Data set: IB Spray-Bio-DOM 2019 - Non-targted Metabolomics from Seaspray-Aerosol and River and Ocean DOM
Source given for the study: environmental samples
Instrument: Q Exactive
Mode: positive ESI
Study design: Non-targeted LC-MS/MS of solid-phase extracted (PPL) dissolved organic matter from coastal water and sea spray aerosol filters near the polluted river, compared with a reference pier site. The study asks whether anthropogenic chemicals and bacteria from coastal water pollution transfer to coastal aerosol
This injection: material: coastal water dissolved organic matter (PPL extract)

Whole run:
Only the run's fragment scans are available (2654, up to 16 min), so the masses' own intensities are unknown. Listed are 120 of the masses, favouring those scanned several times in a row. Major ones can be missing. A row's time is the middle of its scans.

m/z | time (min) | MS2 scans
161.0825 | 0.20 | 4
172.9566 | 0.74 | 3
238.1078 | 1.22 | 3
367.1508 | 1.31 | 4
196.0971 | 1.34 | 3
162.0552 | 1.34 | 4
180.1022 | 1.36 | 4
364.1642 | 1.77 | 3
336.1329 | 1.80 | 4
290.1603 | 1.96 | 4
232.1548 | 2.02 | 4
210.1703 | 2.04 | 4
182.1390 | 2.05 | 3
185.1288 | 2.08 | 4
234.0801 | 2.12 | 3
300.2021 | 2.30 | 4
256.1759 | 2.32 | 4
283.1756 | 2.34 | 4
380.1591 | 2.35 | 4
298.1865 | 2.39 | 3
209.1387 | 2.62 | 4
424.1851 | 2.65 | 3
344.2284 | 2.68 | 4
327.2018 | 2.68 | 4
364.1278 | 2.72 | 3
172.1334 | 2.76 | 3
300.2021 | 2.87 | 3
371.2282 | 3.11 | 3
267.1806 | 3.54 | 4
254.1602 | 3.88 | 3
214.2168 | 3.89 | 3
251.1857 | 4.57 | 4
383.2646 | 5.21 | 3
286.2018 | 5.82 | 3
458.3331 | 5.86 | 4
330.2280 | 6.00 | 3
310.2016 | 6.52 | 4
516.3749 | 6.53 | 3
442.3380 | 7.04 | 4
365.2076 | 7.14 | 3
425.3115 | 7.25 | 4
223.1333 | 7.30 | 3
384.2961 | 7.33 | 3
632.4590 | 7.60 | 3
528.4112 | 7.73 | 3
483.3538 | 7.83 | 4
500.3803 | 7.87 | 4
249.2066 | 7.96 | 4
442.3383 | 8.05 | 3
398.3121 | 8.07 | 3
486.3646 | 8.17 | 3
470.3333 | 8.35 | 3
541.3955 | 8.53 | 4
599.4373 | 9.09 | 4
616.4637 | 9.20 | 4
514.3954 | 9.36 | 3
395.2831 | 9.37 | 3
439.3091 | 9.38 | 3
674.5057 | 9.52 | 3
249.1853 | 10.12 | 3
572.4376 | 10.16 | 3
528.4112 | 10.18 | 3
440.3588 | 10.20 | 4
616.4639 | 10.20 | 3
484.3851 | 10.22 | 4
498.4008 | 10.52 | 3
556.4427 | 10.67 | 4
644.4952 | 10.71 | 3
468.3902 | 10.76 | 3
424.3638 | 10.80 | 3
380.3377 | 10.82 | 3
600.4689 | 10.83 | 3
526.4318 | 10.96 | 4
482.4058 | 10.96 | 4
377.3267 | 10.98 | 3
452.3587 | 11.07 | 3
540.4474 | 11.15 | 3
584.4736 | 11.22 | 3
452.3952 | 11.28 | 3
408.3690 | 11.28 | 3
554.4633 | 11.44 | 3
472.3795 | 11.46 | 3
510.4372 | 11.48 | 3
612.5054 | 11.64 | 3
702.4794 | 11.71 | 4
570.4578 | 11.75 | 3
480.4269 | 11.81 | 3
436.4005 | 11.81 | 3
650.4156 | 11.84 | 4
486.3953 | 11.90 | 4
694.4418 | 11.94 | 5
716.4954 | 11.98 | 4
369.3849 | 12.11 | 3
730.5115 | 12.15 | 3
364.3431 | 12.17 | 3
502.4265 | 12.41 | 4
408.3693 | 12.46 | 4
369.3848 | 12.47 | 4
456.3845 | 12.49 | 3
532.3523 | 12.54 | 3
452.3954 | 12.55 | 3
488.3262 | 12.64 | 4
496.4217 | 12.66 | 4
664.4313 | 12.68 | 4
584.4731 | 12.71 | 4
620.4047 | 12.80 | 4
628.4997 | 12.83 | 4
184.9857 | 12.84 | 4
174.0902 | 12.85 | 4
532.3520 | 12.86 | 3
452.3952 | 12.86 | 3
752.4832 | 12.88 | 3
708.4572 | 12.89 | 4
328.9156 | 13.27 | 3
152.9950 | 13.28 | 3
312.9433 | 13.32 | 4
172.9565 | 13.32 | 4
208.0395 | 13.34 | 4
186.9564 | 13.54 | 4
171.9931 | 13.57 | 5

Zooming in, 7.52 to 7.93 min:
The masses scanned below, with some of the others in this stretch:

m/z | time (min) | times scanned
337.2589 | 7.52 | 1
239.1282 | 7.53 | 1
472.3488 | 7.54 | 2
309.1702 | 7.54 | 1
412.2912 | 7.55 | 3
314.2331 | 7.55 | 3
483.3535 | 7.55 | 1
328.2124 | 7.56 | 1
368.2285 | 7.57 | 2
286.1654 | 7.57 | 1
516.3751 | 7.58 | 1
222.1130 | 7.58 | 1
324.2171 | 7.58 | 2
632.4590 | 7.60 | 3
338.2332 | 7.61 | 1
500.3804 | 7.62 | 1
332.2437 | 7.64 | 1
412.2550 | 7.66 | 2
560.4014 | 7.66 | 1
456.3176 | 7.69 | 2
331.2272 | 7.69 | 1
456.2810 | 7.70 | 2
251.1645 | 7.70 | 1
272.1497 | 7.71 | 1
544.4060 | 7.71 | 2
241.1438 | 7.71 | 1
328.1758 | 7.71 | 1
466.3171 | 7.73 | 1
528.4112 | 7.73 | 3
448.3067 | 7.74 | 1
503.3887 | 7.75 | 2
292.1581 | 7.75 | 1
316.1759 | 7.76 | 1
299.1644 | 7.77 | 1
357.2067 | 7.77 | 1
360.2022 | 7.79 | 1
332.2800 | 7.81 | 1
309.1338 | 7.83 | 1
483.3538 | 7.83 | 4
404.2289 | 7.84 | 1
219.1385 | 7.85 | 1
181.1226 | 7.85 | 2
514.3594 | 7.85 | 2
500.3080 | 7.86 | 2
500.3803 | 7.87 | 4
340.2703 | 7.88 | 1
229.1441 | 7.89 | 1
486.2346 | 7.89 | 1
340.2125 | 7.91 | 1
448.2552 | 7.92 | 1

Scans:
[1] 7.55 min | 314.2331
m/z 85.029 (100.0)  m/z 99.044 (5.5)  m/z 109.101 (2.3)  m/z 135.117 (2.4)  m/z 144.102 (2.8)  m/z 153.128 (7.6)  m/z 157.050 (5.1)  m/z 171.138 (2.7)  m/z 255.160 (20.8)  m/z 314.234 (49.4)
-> Lipid: CAR 10:1 (C17H31NO4, [M+H]+). The chain is known only by its carbons and double bonds.
Annotated peaks:
  85.029 C4H5O2+
  99.044 C5H7O2+
  153.128 C10H17O+
  157.050 C7H9O4+
  255.160 C14H23O4+ loss of C3H9N
  314.234 precursor

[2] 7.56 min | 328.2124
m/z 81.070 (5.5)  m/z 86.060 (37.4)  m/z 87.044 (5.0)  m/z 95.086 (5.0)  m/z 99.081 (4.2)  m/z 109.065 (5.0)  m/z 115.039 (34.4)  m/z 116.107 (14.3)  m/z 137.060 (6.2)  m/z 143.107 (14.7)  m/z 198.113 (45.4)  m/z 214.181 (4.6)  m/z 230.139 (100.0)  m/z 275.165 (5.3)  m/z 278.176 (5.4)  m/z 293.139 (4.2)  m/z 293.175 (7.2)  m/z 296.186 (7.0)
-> Ion formula C17H30NO5+; adduct and structure open. Estimated probability 0.94.
Annotated peaks:
  81.070 C6H9+
  86.060 C4H8NO+
  87.044 C4H7O2+
  95.086 C7H11+
  99.081 C6H11O+
  109.065 C7H9O+
  115.039 C5H7O3+
  116.107 C6H14NO+
  137.060 C8H9O2+
  143.107 C8H15O2+
  198.113 C10H16NO3+
  214.181 C12H24NO2+
  230.139 C11H20NO4+ loss of C6H10O
  275.165 C17H23O3+ loss of 2 H2O + NH3
  278.176 C16H24NO3+
  293.175 C17H25O4+ loss of H2O + NH3
  296.186 C16H26NO4+ loss of CH4O

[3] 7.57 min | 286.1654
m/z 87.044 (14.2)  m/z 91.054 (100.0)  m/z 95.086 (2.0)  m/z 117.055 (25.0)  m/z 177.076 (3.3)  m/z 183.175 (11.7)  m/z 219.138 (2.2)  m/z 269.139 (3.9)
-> Ion formula C14H24NO5+; adduct and structure open. Estimated probability 1.00.
Annotated peaks:
  87.044 C4H7O2+
  91.054 C7H7+
  117.055 C5H9O3+
  183.175 C12H23O+

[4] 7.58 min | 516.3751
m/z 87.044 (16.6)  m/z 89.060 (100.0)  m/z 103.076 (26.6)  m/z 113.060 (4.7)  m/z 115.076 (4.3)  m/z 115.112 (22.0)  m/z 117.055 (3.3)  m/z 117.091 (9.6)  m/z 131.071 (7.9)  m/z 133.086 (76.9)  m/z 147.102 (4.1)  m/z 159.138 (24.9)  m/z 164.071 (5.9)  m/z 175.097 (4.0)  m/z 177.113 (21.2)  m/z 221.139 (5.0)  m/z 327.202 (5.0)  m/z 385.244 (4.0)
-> C24H54NO10+; most likely C24H50O10 as [M+NH4]+. No structure assigned. Estimated probability 0.99. Class: Organooxygen compounds.
Annotated peaks:
  87.044 C4H7O2+
  89.060 C4H9O2+
  103.076 C5H11O2+
  113.060 C6H9O2+
  115.076 C6H11O2+
  115.112 C7H15O+
  117.091 C6H13O2+
  131.071 C6H11O3+
  133.086 C6H13O3+
  147.102 C7H15O3+
  159.138 C9H19O2+
  164.071 C9H10NO2+
  177.113 C8H17O4+
  221.139 C10H21O5+
  327.202 C14H31O8+
  385.244 C17H37O9+

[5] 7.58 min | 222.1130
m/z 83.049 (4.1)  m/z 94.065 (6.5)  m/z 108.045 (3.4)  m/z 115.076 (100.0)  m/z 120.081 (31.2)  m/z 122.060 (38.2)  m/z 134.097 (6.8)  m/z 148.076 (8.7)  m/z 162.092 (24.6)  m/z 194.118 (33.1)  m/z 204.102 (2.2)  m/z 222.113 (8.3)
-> Ion formula C12H16NO3+; adduct and structure open. Estimated probability 1.00.
Annotated peaks:
  83.049 C5H7O+
  94.065 C6H8N+
  115.076 C6H11O2+
  120.081 C8H10N+
  122.060 C7H8NO+
  134.097 C9H12N+ loss of C3H4O3
  148.076 C9H10NO+ loss of C3H6O2
  162.092 C10H12NO+ loss of C2H4O2
  194.118 C11H16NO2+ loss of CO
  222.113 precursor

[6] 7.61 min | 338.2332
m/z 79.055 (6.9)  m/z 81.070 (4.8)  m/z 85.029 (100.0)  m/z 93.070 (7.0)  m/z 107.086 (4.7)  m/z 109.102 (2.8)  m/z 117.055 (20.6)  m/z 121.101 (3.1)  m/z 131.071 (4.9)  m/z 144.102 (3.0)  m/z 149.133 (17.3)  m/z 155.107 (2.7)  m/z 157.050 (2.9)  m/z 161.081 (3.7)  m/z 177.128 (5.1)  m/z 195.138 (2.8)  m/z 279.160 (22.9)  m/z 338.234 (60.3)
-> [M+H]+ of CAR 12:3, C19H31NO4 (rule-based lipid annotation). The chain is known only by its carbons and double bonds.
Annotated peaks:
  79.055 C6H7+
  81.070 C6H9+
  85.029 C4H5O2+
  93.070 C7H9+
  107.086 C8H11+
  117.055 C5H9O3+
  131.071 C6H11O3+
  149.133 C11H17+
  177.128 C12H17O+
  279.160 C16H23O4+ loss of C3H9N
  338.234 precursor

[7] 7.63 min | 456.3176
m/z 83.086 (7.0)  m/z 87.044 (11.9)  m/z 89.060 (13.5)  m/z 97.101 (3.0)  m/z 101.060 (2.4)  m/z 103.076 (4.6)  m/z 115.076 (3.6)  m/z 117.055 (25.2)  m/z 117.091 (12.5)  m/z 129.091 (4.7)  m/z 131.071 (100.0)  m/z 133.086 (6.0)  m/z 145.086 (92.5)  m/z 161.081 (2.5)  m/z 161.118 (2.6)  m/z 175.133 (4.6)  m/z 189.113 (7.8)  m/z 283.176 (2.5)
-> C21H46NO9+; most likely C21H42O9 as [M+NH4]+. No structure assigned. Estimated probability 0.97.
Annotated peaks:
  83.086 C6H11+
  87.044 C4H7O2+
  89.060 C4H9O2+
  103.076 C5H11O2+
  117.055 C5H9O3+
  117.091 C6H13O2+
  129.091 C7H13O2+
  131.071 C6H11O3+
  133.086 C6H13O3+
  145.086 C7H13O3+
  175.133 C9H19O3+
  189.113 C9H17O4+
Candidates for C21H42O9 [M+NH4]+, with the chance of each:
  0.32 CCCCOCCOCCOCCOCCOCCOCCOCCC(=O)OCC
  0.05 CCC(C)COCCOCCOCCOCCOCCOCCOCCC(=O)OC
  0.05 CCCCCOCCOCCOCCOCCOCCOCCOCCC(=O)OC
  0.58 other

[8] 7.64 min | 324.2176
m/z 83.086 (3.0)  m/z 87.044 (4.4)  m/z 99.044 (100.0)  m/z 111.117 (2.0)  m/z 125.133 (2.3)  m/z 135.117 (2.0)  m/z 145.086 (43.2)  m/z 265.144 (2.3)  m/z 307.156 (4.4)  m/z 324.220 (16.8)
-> Ion formula C18H30NO4+; adduct and structure open. Estimated probability 0.99.
Annotated peaks:
  87.044 C4H7O2+
  99.044 C5H7O2+
  145.086 C7H13O3+
  324.220 precursor

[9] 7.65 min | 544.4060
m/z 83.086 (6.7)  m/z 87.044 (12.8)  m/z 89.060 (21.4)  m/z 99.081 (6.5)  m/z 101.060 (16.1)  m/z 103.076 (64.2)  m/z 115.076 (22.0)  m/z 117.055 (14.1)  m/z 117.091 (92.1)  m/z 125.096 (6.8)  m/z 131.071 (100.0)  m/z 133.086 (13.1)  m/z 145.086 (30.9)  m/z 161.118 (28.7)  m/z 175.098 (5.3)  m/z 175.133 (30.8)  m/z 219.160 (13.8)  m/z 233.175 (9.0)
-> C26H58NO10+; most likely C26H54O10 as [M+NH4]+. No structure assigned. Estimated probability 0.98.
Annotated peaks:
  83.086 C6H11+
  87.044 C4H7O2+
  89.060 C4H9O2+
  99.081 C6H11O+
  101.060 C5H9O2+
  103.076 C5H11O2+
  115.076 C6H11O2+
  117.055 C5H9O3+
  117.091 C6H13O2+
  125.096 C8H13O+
  131.071 C6H11O3+
  133.086 C6H13O3+
  145.086 C7H13O3+
  161.118 C8H17O3+
  175.133 C9H19O3+
  219.160 C11H23O4+
  233.175 C12H25O4+

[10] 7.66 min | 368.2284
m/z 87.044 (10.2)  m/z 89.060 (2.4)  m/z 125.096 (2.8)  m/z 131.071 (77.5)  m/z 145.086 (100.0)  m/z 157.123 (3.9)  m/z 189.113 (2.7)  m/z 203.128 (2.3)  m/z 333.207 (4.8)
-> Best ion formula, uncertain: C16H34NO8+. Estimated probability 0.71.
Annotated peaks:
  87.044 C4H7O2+
  131.071 C6H11O3+
  145.086 C7H13O3+

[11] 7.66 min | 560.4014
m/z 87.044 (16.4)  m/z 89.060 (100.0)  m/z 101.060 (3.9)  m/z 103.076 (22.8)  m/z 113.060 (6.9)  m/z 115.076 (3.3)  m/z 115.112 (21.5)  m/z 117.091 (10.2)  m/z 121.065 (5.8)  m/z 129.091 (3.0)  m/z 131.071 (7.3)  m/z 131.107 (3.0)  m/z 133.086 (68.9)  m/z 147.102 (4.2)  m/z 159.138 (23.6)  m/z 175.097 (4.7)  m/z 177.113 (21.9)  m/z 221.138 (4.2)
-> C26H58NO11+; most likely C26H54O11 as [M+NH4]+. No structure assigned. Estimated probability 0.99. Class: Organooxygen compounds.
Annotated peaks:
  87.044 C4H7O2+
  89.060 C4H9O2+
  103.076 C5H11O2+
  113.060 C6H9O2+
  115.112 C7H15O+
  117.091 C6H13O2+
  121.065 C8H9O+
  131.071 C6H11O3+
  133.086 C6H13O3+
  147.102 C7H15O3+
  159.138 C9H19O2+
  175.097 C8H15O4+
  177.113 C8H17O4+
  221.138 C10H21O5+

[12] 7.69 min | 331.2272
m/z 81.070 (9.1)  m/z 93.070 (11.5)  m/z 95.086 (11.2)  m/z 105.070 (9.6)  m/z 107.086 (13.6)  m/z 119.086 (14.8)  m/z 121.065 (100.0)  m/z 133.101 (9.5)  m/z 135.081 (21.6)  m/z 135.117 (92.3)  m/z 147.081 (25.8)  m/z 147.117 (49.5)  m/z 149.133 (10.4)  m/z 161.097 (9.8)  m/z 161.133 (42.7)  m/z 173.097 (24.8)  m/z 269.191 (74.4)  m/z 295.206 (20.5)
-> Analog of Boldenone (CC12C=CC(=O)C=C1CCC1C2CCC2(C)C(O)CCC12); mass difference +44.0262, +C2H4O. 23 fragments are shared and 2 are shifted. So [M+H]+ of C21H30O3. The formula is firmer than the structure.
Annotated peaks:
  81.070 C6H9+
  93.070 C7H9+
  95.086 C7H11+
  105.070 C8H9+
  107.086 C8H11+
  119.086 C9H11+
  121.065 C8H9O+
  133.101 C10H13+
  135.081 C9H11O+
  135.117 C10H15+
  147.081 C10H11O+
  147.117 C11H15+
  149.133 C11H17+
  161.097 C11H13O+
  161.133 C12H17+
  173.097 C12H13O+
  269.191 C19H25O+ loss of C2H6O2
  295.206 C21H27O+ loss of 2 H2O

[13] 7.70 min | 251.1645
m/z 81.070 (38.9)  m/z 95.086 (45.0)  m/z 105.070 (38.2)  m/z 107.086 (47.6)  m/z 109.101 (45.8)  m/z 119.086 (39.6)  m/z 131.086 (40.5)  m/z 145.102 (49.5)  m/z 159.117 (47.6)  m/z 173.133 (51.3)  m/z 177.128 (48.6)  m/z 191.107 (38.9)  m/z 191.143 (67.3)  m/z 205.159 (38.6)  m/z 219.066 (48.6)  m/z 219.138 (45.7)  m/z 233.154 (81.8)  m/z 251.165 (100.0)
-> C15H23O3+; most likely C15H22O3 as [M+H]+. No structure assigned. Estimated probability 0.93.
Annotated peaks:
  81.070 C6H9+
  95.086 C7H11+
  105.070 C8H9+
  107.086 C8H11+
  109.101 C8H13+
  119.086 C9H11+
  131.086 C10H11+
  145.102 C11H13+
  159.117 C12H15+ loss of C3H8O3
  173.133 C13H17+ loss of C2H6O3
  177.128 C12H17O+ loss of C3H6O2
  191.107 C12H15O2+ loss of C3H8O
  191.143 C13H19O+ loss of C2H4O2
  205.159 C14H21O+ loss of CH2O2
  219.138 C14H19O2+ loss of CH4O
  233.154 C15H21O2+ loss of H2O
  251.165 precursor

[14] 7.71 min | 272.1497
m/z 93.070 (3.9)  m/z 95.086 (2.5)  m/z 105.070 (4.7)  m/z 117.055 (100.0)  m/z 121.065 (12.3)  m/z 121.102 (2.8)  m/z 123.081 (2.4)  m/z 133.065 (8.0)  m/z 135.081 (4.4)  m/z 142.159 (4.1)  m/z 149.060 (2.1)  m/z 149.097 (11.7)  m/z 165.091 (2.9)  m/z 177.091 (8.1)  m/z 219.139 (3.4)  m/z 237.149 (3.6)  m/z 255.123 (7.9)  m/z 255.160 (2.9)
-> C13H22NO5+; most likely C13H18O5 as [M+NH4]+. No structure assigned. Estimated probability 0.97.
Annotated peaks:
  105.070 C8H9+
  117.055 C5H9O3+
  121.065 C8H9O+
  133.065 C9H9O+
  135.081 C9H11O+
  149.097 C10H13O+
  177.091 C11H13O2+
  255.123 C13H19O5+ loss of NH3

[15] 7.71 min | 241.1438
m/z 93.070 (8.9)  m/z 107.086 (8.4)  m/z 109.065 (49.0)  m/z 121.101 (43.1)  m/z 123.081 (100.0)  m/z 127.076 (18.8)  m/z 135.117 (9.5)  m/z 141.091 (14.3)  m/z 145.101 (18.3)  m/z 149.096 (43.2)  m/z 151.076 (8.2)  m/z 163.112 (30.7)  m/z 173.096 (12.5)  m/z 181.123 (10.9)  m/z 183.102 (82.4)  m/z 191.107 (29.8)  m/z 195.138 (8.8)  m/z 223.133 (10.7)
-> Ion formula C13H21O4+; adduct and structure open. Estimated probability 1.00.
Annotated peaks:
  93.070 C7H9+
  107.086 C8H11+
  109.065 C7H9O+
  121.101 C9H13+
  123.081 C8H11O+
  127.076 C7H11O2+
  135.117 C10H15+
  141.091 C8H13O2+
  145.101 C11H13+
  149.096 C10H13O+ loss of C3H8O3
  151.076 C9H11O2+ loss of C4H10O2
  163.112 C11H15O+ loss of C2H6O3
  173.096 C12H13O+
  181.123 C11H17O2+ loss of C2H4O2
  183.102 C10H15O3+ loss of C3H6O
  191.107 C12H15O2+
  195.138 C12H19O2+ loss of CH2O2
  223.133 C13H19O3+ loss of H2O

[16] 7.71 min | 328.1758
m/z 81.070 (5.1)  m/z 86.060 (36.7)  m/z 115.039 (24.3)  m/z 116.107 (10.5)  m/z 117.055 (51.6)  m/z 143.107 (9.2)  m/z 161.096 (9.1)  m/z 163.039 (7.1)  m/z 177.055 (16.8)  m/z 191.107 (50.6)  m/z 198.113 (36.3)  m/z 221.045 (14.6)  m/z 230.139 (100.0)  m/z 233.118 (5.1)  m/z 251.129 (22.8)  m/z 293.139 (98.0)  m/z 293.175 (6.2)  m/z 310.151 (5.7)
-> Ion formula C16H26NO6+; adduct and structure open. Estimated probability 0.97.
Annotated peaks:
  81.070 C6H9+
  115.039 C5H7O3+
  117.055 C5H9O3+
  143.107 C8H15O2+
  161.096 C11H13O+
  163.039 C9H7O3+
  177.055 C10H9O3+
  191.107 C12H15O2+
  198.113 C10H16NO3+
  230.139 C11H20NO4+ loss of C5H6O2
  233.118 C14H17O3+
  251.129 C14H19O4+ loss of C2H7NO2
  293.139 C16H21O5+ loss of H2O + NH3

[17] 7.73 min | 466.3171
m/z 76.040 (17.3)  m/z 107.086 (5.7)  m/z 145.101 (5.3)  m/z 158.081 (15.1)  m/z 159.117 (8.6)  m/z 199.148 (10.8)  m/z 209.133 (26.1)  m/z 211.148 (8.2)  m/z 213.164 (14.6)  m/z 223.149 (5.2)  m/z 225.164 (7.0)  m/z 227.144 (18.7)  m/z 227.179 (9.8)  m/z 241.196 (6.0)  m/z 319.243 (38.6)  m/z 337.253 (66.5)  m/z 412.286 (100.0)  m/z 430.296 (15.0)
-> Putatively glycocholic acid (C26H43NO6, [M+H]+): CC(CCC(O)=NCC(=O)O)C1CCC2C3C(O)CC4CC(O)CCC4(C)C3CC(O)C12C. Compound class: Lipids and lipid-like molecules / Steroids and steroid derivatives.
Annotated peaks:
  76.040 C2H6NO2+
  107.086 C8H11+
  145.101 C11H13+
  158.081 C7H12NO3+ from *C(C)CCC(O)=NCC(=O)O
  159.117 C12H15+
  199.148 C15H19+
  209.133 C16H17+
  211.148 C16H19+
  213.164 C16H21+
  223.149 C17H19+
  225.164 C17H21+
  227.144 C16H19O+
  227.179 C17H23+
  241.196 C18H25+
  319.243 C24H31+
  337.253 C24H33O+
  412.286 C26H38NO3+ loss of 3 H2O
  430.296 C26H40NO4+ loss of 2 H2O

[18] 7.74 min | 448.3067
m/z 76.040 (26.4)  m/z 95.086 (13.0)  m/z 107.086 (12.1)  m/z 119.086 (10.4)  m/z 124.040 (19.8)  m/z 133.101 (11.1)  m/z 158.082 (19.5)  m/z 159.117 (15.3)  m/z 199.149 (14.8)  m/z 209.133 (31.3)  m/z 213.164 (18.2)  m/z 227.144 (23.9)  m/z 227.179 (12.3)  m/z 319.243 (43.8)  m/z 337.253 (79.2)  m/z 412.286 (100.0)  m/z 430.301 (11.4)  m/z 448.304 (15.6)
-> Comes out with scan 17, and the two masses fit one molecule, C26H43NO6, as [M+H]+ there and [M+H-H2O]+ here. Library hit: glycocholic acid; C26H43NO6; [M+H-H2O]+; CC(CCC(O)=NCC(=O)O)C1CCC2C3C(O)CC4CC(O)CCC4(C)C3CC(O)C12C. Compound class: Lipids and lipid-like molecules > Steroids and steroid derivatives.
Annotated peaks:
  76.040 C2H6NO2+
  95.086 C7H11+
  107.086 C8H11+
  119.086 C9H11+
  133.101 C10H13+
  158.082 C7H12NO3+ from *C(C)CCC(O)=NCC(=O)O
  159.117 C12H15+
  199.149 C15H19+
  209.133 C16H17+
  213.164 C16H21+
  227.144 C16H19O+
  227.179 C17H23+
  319.243 C24H31+
  337.253 C24H33O+
  412.286 C26H38NO3+ loss of 2 H2O
  448.304 precursor

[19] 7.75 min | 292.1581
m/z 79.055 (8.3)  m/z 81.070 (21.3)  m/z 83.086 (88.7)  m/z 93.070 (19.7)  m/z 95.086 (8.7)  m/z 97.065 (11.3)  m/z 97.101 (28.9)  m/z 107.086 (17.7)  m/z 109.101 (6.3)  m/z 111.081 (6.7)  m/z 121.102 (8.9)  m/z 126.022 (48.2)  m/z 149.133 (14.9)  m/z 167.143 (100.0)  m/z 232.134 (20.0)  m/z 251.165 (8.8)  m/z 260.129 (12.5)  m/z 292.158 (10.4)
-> C13H26NO4S+; most likely C13H25NO4S as [M+H]+. No structure assigned. Estimated probability 0.90.
Annotated peaks:
  79.055 C6H7+
  81.070 C6H9+
  83.086 C6H11+
  93.070 C7H9+
  95.086 C7H11+
  97.065 C6H9O+
  97.101 C7H13+
  107.086 C8H11+
  109.101 C8H13+
  111.081 C7H11O+
  121.102 C9H13+
  126.022 C2H8NO3S+
  149.133 C11H17+
  167.143 C11H19O+
  292.158 precursor

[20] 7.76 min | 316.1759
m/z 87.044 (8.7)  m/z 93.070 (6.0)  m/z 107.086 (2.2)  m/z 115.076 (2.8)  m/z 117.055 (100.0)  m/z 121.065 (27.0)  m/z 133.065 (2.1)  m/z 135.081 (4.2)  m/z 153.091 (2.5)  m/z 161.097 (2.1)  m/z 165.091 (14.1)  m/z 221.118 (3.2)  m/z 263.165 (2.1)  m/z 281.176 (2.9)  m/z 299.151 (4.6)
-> Ion formula C15H26NO6+; adduct and structure open. Estimated probability 1.00.
Annotated peaks:
  87.044 C4H7O2+
  93.070 C7H9+
  117.055 C5H9O3+
  121.065 C8H9O+
  135.081 C9H11O+
  165.091 C10H13O2+

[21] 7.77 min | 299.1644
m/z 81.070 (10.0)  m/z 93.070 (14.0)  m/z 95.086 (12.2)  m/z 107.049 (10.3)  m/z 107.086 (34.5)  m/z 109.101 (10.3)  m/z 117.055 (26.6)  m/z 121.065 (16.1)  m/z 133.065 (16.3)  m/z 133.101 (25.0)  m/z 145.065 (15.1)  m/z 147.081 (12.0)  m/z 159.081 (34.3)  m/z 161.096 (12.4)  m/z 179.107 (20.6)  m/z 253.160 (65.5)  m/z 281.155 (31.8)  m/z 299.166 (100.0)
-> Ion formula C19H23O3+; adduct and structure open. Estimated probability 1.00. Class: Steroids and steroid derivatives.
Annotated peaks:
  81.070 C6H9+
  93.070 C7H9+
  95.086 C7H11+
  107.049 C7H7O+
  107.086 C8H11+
  109.101 C8H13+
  117.055 C5H9O3+
  121.065 C8H9O+
  133.065 C9H9O+
  133.101 C10H13+
  145.065 C10H9O+
  147.081 C10H11O+
  159.081 C11H11O+
  161.096 C11H13O+
  179.107 C11H15O2+
  253.160 C18H21O+ loss of CH2O2
  281.155 C19H21O2+ loss of H2O
  299.166 precursor

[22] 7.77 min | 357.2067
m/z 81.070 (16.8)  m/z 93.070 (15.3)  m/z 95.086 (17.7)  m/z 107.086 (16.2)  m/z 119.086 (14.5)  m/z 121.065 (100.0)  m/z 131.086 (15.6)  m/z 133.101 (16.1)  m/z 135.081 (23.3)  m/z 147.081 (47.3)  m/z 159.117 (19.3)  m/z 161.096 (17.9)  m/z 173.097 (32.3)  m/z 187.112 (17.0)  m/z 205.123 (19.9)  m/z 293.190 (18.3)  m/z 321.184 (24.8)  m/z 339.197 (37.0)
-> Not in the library, but it fragments like 17alpha-Ethinylestradiol-3-methylether (C#CC1(O)CCC2C3CCc4cc(OC)ccc4C3CCC21C) offset by +46.0055 = +CH2O2. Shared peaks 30, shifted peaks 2. Formula C22H28O4, [M+H]+. Treat the relationship as a lead only.
Annotated peaks:
  81.070 C6H9+
  93.070 C7H9+
  95.086 C7H11+
  107.086 C8H11+
  119.086 C9H11+
  121.065 C8H9O+
  131.086 C10H11+
  133.101 C10H13+
  135.081 C9H11O+
  147.081 C10H11O+
  159.117 C12H15+
  161.096 C11H13O+
  173.097 C12H13O+
  187.112 C13H15O+
  205.123 C13H17O2+
  293.190 C21H25O+ loss of CH2O2 + H2O
  339.197 C22H27O3+ loss of H2O

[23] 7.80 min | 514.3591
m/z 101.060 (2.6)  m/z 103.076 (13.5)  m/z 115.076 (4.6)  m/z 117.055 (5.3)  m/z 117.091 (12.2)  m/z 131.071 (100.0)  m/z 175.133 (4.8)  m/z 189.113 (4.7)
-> C24H52NO10+; most likely C24H48O10 as [M+NH4]+. No structure assigned. Estimated probability 0.98. Class: Organooxygen compounds.
Annotated peaks:
  103.076 C5H11O2+
  115.076 C6H11O2+
  117.055 C5H9O3+
  117.091 C6H13O2+
  131.071 C6H11O3+
  175.133 C9H19O3+
  189.113 C9H17O4+
Candidates for C24H48O10 [M+NH4]+, with the chance of each:
  0.13 CC(O)COC(C)COC(C)COC(C)COC(C)COC(C)COC(C)COC(C)C(=O)O (in silico)
  0.10 CC(O)COC(C)COC(C)COC(C)COC(C)COC(C)COC(C)COCCC(=O)O
  0.04 CC(O)COC(C)COC(C)COC(C)C(=O)OC(C)COC(C)COC(C)COC(C)CO
  0.73 other

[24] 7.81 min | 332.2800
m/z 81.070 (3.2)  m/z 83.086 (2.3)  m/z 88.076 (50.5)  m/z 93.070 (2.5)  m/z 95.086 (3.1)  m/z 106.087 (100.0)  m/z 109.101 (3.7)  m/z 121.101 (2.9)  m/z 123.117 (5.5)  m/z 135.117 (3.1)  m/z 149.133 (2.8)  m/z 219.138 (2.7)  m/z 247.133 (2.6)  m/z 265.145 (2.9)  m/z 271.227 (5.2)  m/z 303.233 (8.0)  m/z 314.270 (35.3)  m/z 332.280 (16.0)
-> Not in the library, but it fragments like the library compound (O=C(CCCCCCCCCO)N(CCO)CCO) offset by +56.0626 = +C4H8. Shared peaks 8, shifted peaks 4. So [M+H]+ of C18H37NO4. The scaffold is a hypothesis.
Annotated peaks:
  81.070 C6H9+
  83.086 C6H11+
  88.076 C4H10NO+
  93.070 C7H9+
  95.086 C7H11+
  106.087 C4H12NO2+
  123.117 C9H15+
  135.117 C10H15+
  149.133 C11H17+
  271.227 C16H31O3+ loss of C2H7NO
  314.270 C18H36NO3+ loss of H2O
  332.280 precursor

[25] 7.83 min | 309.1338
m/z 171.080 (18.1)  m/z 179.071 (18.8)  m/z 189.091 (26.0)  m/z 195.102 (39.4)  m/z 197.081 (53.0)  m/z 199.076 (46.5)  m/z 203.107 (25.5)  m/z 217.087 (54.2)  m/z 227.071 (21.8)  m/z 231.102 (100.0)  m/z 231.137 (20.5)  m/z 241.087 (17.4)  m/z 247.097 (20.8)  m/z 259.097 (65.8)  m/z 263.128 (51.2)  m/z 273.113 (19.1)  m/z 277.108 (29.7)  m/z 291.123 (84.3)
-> C16H21O6+; most likely C16H20O6 as [M+H]+. No structure assigned. Estimated probability 0.82.
Annotated peaks:
  171.080 C12H11O+
  179.071 C10H11O3+
  189.091 C12H13O2+
  195.102 C11H15O3+
  197.081 C10H13O4+
  199.076 C13H11O2+
  203.107 C13H15O2+
  217.087 C13H13O3+ loss of C3H8O3
  227.071 C14H11O3+
  231.102 C14H15O3+ loss of C2H6O3
  241.087 C15H13O3+
  247.097 C14H15O4+ loss of C2H6O2
  259.097 C15H15O4+
  263.128 C15H19O4+ loss of CH2O2
  273.113 C16H17O4+ loss of 2 H2O
  277.108 C15H17O5+ loss of CH4O
  291.123 C16H19O5+ loss of H2O
Candidates for C16H20O6 [M+H]+, with the chance of each:
  0.10 COC1=C(OC)C(=O)C(CC=C(C)CCC(=O)O)=C(C)C1=O
  0.07 COC1=C(OC)C(=O)C(CCC2(C)CCC(=O)O2)=C(C)C1=O
  0.05 COCC12C(=O)C(OC)=CC(=O)C1CC=C(C)C2CC(=O)O
  0.78 other

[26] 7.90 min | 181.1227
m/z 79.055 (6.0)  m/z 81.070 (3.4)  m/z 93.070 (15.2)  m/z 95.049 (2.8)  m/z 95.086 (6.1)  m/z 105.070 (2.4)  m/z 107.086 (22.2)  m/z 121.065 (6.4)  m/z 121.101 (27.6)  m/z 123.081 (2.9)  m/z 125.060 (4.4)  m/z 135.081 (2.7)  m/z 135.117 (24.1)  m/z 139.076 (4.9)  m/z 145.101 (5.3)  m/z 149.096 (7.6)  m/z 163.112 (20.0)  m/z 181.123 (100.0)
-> Dihydroactinidiolide, C11H16O2, [M+H]+, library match (level 2). SMILES CC1(C)CCCC2(C)OC(=O)C=C12 A positional isomer or stereoisomer could give the same spectrum. Belongs to Organoheterocyclic compounds > Benzofurans.
Annotated peaks:
  79.055 C6H7+
  81.070 C6H9+
  93.070 C7H9+ loss of C4H8O2
  95.086 C7H11+ loss of C4H6O2
  105.070 C8H9+ loss of C3H8O2
  107.086 C8H11+ loss of C3H6O2
  121.065 C8H9O+ loss of C3H8O
  121.101 C9H13+ loss of C2H4O2
  123.081 C8H11O+ loss of C3H6O
  125.060 C7H9O2+ loss of C4H8
  135.117 C10H15+ loss of CH2O2
  139.076 C8H11O2+ loss of C3H6
  145.101 C11H13+ loss of 2 H2O
  163.112 C11H15O+ loss of H2O
  181.123 precursor

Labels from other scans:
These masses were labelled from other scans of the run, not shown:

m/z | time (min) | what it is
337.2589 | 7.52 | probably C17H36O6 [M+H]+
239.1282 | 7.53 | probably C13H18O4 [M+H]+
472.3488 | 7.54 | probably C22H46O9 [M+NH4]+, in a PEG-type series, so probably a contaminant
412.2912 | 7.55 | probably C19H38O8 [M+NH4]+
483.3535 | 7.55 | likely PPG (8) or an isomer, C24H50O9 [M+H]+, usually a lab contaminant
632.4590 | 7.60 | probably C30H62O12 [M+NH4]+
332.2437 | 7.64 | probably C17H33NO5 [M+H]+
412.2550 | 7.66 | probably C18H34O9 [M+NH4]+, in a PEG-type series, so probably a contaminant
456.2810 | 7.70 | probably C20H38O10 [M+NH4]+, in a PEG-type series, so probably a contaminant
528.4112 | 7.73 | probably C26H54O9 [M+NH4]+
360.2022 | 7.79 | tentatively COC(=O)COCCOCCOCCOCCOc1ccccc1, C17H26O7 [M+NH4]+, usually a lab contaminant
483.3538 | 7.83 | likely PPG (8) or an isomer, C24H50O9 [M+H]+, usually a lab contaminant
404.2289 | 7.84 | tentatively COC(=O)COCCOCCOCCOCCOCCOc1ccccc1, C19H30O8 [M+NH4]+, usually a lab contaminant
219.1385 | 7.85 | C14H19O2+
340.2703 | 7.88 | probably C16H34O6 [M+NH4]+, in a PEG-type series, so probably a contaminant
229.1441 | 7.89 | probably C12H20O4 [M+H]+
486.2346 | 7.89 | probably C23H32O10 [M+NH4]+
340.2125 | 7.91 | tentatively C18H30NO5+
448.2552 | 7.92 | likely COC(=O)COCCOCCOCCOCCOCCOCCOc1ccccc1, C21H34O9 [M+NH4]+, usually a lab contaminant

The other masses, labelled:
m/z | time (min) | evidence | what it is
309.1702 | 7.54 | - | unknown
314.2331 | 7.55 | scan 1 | CAR 10:1, C17H31NO4 [M+H]+
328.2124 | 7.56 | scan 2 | C17H30NO5+
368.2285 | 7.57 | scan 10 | tentatively C16H34NO8+, in a PEG-type series, so probably a contaminant
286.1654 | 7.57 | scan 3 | C14H24NO5+
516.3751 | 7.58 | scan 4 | probably C24H50O10 [M+NH4]+, in a PEG-type series, so probably a contaminant
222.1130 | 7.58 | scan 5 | C12H16NO3+
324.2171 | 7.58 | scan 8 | C18H30NO4+
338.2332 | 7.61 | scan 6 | CAR 12:3, C19H31NO4 [M+H]+
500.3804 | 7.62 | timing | probably [M+NH4]+ of the molecule that gives 483.3535 (likely PPG (8) or an isomer), usually a lab contaminant
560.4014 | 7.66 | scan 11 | probably C26H54O11 [M+NH4]+, in a PEG-type series, so probably a contaminant
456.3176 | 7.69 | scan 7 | probably C21H42O9 [M+NH4]+
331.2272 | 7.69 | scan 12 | probably C21H30O3 [M+H]+
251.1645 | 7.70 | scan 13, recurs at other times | probably C15H22O3 [M+H]+ (perhaps background, or a peak's tail)
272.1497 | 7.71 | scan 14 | probably C13H18O5 [M+NH4]+, in a PEG-type series, so probably a contaminant
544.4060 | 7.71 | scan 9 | probably C26H54O10 [M+NH4]+, in a PEG-type series, so probably a contaminant
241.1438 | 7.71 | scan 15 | C13H21O4+
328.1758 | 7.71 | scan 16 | C16H26NO6+
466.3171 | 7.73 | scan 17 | putatively glycocholic acid, C26H43NO6 [M+H]+
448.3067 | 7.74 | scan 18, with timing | probably [M+H-H2O]+ of the molecule that gives 466.3171 (putatively glycocholic acid)
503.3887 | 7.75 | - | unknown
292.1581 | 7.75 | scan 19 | probably C13H25NO4S [M+H]+
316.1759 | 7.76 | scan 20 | C15H26NO6+, in a PEG-type series, so probably a contaminant
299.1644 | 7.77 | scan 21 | C19H23O3+
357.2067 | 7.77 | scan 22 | probably C22H28O4 [M+H]+
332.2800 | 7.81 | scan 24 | probably C18H37NO4 [M+H]+
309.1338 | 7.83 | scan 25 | probably C16H20O6 [M+H]+
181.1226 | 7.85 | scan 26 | putatively Dihydroactinidiolide, C11H16O2 [M+H]+
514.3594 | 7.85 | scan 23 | probably C24H48O10 [M+NH4]+
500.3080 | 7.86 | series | likely a PEG-type polymer or detergent, in a series 44.026 Da apart in neutral mass
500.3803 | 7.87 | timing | probably [M+NH4]+ of the molecule that gives 483.3538 (likely PPG (8) or an isomer), usually a lab contaminant

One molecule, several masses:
- At 7.55 min, 2 masses probably come from one molecule, likely PPG (8) or an isomer (C24H50O9), usually a lab contaminant: 483.3535 [M+H]+ and 500.3804 [M+NH4]+.
- At 7.73 min, 2 masses probably come from one molecule, putatively glycocholic acid (C26H43NO6): 466.3171 [M+H]+ and 448.3067 [M+H-H2O]+.
- At 7.83 min, 2 masses probably come from one molecule, likely PPG (8) or an isomer (C24H50O9), usually a lab contaminant: 483.3538 [M+H]+ and 500.3803 [M+NH4]+.